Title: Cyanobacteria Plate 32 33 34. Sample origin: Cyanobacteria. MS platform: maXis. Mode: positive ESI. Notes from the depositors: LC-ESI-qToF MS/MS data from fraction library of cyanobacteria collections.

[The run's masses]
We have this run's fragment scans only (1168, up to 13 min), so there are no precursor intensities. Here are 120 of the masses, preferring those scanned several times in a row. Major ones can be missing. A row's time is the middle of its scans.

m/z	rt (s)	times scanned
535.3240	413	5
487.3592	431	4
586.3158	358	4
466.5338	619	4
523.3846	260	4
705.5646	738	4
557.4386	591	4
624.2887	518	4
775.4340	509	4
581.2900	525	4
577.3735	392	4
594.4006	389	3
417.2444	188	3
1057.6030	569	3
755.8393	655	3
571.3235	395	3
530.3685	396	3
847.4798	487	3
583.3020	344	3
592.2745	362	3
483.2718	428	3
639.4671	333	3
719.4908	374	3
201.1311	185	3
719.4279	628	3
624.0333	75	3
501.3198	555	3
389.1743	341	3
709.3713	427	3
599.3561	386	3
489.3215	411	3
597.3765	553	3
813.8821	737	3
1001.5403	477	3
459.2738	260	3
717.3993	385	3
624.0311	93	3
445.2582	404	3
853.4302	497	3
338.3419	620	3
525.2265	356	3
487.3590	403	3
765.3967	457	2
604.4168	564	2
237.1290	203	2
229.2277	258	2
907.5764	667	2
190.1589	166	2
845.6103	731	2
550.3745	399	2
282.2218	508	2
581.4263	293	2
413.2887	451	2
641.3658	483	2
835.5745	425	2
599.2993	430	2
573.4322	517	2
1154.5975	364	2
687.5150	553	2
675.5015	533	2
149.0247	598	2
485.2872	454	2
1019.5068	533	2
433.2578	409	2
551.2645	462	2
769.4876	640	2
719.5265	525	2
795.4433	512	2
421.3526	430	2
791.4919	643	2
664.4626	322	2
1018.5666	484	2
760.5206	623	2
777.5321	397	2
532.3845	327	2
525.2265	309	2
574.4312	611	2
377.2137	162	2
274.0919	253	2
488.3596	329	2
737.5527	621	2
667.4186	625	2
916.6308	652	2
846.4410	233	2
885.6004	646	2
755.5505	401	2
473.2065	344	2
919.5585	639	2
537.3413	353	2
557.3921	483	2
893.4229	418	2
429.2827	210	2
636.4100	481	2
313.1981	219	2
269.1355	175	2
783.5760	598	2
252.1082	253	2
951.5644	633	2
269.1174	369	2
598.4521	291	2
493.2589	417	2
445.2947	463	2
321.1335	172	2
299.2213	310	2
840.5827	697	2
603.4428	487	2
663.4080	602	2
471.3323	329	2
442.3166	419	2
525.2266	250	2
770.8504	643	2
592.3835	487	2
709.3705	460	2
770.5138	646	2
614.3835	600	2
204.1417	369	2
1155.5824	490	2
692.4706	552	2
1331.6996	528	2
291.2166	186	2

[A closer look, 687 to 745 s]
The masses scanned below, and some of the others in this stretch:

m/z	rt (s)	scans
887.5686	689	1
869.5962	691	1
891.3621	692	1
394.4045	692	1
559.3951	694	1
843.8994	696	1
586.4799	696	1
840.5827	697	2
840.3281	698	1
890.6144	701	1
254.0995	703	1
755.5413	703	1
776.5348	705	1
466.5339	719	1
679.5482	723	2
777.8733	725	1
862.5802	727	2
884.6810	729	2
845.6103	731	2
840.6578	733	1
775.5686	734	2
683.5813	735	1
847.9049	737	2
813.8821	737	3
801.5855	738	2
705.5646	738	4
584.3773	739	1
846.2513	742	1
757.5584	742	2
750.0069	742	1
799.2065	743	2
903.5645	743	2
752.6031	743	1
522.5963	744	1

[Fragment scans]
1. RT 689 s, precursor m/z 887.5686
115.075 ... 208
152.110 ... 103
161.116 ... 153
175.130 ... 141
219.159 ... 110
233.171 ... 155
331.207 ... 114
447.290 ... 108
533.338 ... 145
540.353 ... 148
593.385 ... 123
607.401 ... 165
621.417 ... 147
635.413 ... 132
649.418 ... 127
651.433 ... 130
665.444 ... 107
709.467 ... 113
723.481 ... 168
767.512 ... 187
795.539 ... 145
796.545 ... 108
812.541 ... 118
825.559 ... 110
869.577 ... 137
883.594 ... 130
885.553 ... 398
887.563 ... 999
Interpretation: Ion formula probably C55H75N4O6+. This scan alone may not settle the call. Estimated probability 0.73.
Peak assignments:
115.075 = C6H11O2+
161.116 = C8H17O3+
331.207 = C24H27O+
447.290 = C30H39O3+
709.467 = C44H61N4O4+
795.539 = C49H71N4O5+ (C6H4O lost)
812.541 = C53H70N3O4+ (C2H5NO2 lost)
887.563 = precursor

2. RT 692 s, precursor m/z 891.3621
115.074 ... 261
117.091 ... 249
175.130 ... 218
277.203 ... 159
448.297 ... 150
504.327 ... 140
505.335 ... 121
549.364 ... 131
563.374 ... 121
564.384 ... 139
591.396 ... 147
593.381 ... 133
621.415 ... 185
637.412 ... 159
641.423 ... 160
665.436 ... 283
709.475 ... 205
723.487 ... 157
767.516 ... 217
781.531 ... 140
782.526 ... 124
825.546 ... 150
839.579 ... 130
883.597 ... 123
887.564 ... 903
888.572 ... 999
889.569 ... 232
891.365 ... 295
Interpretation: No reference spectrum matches. Formula: undetermined. Low-mass fragments fit 117.091 C6H13O2+.

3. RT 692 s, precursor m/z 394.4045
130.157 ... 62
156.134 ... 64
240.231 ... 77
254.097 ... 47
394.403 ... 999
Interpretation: Ion formula C26H52NO+; adduct and structure open. This scan alone may not settle the call.

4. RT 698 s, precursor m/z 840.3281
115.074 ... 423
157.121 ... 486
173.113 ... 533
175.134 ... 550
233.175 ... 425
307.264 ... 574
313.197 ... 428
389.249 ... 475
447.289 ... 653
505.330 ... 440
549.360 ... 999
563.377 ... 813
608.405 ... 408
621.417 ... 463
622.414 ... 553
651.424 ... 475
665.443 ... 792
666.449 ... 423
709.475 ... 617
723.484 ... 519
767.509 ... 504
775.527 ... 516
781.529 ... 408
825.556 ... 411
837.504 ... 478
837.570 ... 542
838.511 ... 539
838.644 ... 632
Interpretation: Ion formula probably C39H54NO19+. Much of the strong signal is not assigned to this ion.

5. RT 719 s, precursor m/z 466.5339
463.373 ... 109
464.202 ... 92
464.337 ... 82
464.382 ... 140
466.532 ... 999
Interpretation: Ion formula probably C32H68N+. This scan alone may not settle the call.

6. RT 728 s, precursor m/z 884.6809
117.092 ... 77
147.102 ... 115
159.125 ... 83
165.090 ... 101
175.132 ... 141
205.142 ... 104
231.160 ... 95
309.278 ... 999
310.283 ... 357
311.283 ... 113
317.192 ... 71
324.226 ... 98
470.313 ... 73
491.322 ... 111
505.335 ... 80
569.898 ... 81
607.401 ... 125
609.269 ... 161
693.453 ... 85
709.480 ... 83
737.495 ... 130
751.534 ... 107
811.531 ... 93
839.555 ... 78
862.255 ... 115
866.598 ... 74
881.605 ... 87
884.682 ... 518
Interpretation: Likely formula C50H90O11 ([M+NH4]+, ion C50H94NO11+). Estimated probability 0.75. Class: Benzene and substituted derivatives. This scan alone may not settle the call.
Peak assignments:
147.102 = C7H15O3+
165.090 = C10H13O2+
175.132 = C9H19O3+
205.142 = C10H21O4+
231.160 = C12H23O4+
309.278 = C20H37O2+
470.313 = C25H44NO7+
491.322 = C25H47O9+
505.335 = C26H49O9+
607.401 = C31H59O11+
884.682 = precursor
Possible structures for C50H90O11 [M+NH4]+ (probability):
CCCCCCCCC=CCCCCCCCC(=O)OCCOCCOCCOCCOCCOCCOCCOCCOCCOc1ccc(CCCCCCCC)cc1 (in silico) 0.14
other 0.86

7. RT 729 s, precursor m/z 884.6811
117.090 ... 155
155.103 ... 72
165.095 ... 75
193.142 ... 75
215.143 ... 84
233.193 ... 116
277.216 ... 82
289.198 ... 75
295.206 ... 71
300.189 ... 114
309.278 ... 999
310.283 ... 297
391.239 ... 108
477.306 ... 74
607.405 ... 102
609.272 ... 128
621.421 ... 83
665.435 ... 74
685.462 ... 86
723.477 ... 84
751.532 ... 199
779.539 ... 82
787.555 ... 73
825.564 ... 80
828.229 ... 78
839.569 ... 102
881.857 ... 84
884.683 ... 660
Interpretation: Ion formula probably C50H94NO11+. Estimated probability 0.54.
Peak assignments:
117.090 = C6H13O2+
193.142 = C9H21O4+
215.143 = C15H19O+
277.216 = C18H29O2+
295.206 = C21H27O+
309.278 = C20H37O2+
391.239 = C30H31+
477.306 = C24H45O9+
607.405 = C31H59O11+
621.421 = C32H61O11+
884.683 = precursor

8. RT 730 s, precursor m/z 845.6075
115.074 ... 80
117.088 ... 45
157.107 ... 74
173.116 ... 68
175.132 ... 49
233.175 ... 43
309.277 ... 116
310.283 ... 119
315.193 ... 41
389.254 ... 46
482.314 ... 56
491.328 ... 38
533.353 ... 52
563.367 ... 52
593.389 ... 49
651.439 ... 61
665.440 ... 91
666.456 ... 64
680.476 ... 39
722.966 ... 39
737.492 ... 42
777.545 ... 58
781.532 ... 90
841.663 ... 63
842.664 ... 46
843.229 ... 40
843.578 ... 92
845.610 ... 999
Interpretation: Ion formula probably C48H86NaO10+. This ion alone may not settle the call.

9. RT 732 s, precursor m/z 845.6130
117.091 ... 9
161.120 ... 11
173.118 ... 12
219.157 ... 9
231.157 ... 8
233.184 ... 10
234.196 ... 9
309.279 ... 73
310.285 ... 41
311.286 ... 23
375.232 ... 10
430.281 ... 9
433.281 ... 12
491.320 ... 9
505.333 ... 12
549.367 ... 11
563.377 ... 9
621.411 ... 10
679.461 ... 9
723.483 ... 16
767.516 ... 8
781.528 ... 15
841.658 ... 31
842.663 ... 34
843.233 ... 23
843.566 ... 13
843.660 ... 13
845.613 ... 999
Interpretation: Ion formula probably C48H86NaO10+. This ion alone may not settle the call.

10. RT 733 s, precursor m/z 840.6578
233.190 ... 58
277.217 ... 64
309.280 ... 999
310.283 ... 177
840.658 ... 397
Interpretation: Likely formula C48H86O10 ([M+NH4]+, ion C48H90NO10+). Estimated probability 0.75.
Peak assignments:
233.190 = C16H25O+
277.217 = C18H29O2+
309.280 = C20H37O2+
840.658 = precursor
Possible structures for C48H86O10 [M+NH4]+ (probability):
CCCCCCCCC=CCCCCCCCC(=O)OCCOCCOCCOCCOCCOCCOCCOCCOc1ccc(CCCCCCCC)cc1 (in silico) 0.22
other 0.78

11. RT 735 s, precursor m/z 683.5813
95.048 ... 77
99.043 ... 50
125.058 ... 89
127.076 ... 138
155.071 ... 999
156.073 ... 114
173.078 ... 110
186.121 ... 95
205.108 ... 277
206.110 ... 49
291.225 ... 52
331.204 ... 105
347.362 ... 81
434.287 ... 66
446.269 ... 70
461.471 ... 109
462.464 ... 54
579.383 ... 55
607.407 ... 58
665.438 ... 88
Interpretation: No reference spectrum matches. Formula: undetermined. Low-mass fragments fit 155.071 C8H11O3+, 127.076 C7H11O2+.

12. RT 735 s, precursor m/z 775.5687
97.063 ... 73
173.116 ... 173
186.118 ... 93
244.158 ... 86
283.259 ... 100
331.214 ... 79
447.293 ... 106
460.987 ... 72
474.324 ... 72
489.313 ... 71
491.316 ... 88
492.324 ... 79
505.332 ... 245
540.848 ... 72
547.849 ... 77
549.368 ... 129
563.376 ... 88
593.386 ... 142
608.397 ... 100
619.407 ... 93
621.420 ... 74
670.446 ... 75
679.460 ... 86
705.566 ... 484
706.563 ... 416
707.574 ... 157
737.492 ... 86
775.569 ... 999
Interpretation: Ion formula probably C44H80NaO9+. This ion alone may not settle the call.

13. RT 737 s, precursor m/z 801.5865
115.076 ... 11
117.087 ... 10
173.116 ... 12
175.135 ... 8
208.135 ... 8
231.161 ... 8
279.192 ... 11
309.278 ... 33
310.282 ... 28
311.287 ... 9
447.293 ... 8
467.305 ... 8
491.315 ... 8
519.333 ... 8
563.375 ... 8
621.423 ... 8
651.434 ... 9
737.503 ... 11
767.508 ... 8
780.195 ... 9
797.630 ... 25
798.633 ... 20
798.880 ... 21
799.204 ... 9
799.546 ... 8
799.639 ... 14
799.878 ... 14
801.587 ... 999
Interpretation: Ion formula probably C46H82NaO9+. This ion alone may not settle the call.

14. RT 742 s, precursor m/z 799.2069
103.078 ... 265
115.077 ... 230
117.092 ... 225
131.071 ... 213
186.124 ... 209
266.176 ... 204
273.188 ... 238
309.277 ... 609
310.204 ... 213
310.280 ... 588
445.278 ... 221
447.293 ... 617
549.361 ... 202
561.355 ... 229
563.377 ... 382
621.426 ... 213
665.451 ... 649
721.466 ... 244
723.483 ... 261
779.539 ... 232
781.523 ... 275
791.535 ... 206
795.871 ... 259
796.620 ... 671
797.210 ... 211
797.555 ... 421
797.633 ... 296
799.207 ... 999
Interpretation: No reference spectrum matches. Formula: undetermined. Low-mass fragments fit 131.071 C6H11O3+, 117.092 C6H13O2+.

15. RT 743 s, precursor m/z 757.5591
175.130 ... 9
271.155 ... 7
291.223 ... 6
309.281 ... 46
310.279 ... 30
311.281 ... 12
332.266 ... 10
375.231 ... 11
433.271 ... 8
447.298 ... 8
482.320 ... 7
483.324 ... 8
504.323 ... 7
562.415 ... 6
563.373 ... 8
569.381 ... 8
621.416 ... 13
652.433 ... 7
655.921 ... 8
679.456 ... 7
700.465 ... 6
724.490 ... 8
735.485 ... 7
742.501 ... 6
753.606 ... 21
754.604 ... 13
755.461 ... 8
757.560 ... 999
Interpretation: Ion formula C44H78NaO8+; adduct and structure open. This ion alone may not settle the call.

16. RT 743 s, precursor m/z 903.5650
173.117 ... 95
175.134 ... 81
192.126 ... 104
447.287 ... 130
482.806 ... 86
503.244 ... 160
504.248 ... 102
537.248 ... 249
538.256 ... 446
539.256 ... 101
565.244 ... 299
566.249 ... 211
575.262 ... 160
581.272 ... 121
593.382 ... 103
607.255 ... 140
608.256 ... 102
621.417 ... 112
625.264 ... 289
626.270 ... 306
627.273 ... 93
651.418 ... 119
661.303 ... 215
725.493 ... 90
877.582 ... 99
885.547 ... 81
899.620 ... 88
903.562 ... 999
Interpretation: Ion formula probably C55H75N4O7+. This scan alone may not settle the call. Estimated probability 0.74.
Peak assignments:
173.117 = C9H17O3+
175.134 = C9H19O3+
192.126 = C11H16N2O+•
504.248 = C29H34N3O5+
537.248 = C32H33N4O4+
565.244 = C33H33N4O5+
566.249 = C33H34N4O5+•
581.272 = C34H37N4O5+
607.255 = C35H35N4O6+
625.264 = C35H37N4O7+
626.270 = C35H38N4O7+•
661.303 = C39H41N4O6+
885.547 = C55H73N4O6+ (H2O lost)
903.562 = precursor
Possible structures for C55H74N4O7 [M+H]+ (probability):
C=Cc1c(C)c2cc3nc(c4c5nc(cc6[nH]c(cc1[nH]2)c(C)c6CC)C(C)=C5C(=O)OC4(O)C(=O)OC)C(CCC(=O)OCC=C(C)CCCC(C)CCCC(C)CCCC(C)C)C3C 0.14
other 0.86

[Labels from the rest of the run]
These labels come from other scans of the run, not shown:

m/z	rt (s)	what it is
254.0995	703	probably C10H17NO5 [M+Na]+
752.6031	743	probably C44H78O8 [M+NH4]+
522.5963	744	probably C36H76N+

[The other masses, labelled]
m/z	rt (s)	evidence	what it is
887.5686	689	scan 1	tentatively C55H75N4O6+
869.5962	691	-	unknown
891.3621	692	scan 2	unknown
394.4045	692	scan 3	probably C26H52NO+
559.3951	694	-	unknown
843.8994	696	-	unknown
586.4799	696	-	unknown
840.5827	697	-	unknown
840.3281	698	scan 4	tentatively C39H54NO19+ (the spectrum may be mixed)
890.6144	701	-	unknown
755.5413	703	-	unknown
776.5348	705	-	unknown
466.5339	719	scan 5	tentatively C32H68N+
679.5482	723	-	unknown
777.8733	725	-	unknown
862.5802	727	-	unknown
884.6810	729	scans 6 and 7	probably C50H90O11 [M+NH4]+
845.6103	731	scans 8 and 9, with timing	probably [M+Na]+ of the molecule that gives 840.6578 (C48H86O10)
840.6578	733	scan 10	probably C48H86O10 [M+NH4]+
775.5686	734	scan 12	tentatively C44H80NaO9+
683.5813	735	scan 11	unknown
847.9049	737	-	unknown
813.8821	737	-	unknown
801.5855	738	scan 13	tentatively C46H82NaO9+
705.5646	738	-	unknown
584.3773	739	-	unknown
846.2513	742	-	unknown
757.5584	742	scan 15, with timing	probably [M+Na]+ of the molecule that gives 752.6031 (C44H78O8)
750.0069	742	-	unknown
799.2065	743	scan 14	unknown
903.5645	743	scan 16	tentatively C55H75N4O7+

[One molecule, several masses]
- At 733 s, 2 masses probably come from one molecule, C48H86O10: 840.6578 [M+NH4]+ and 845.6103 [M+Na]+.
- At 743 s, 2 masses probably come from one molecule, C44H78O8: 752.6031 [M+NH4]+ and 757.5584 [M+Na]+.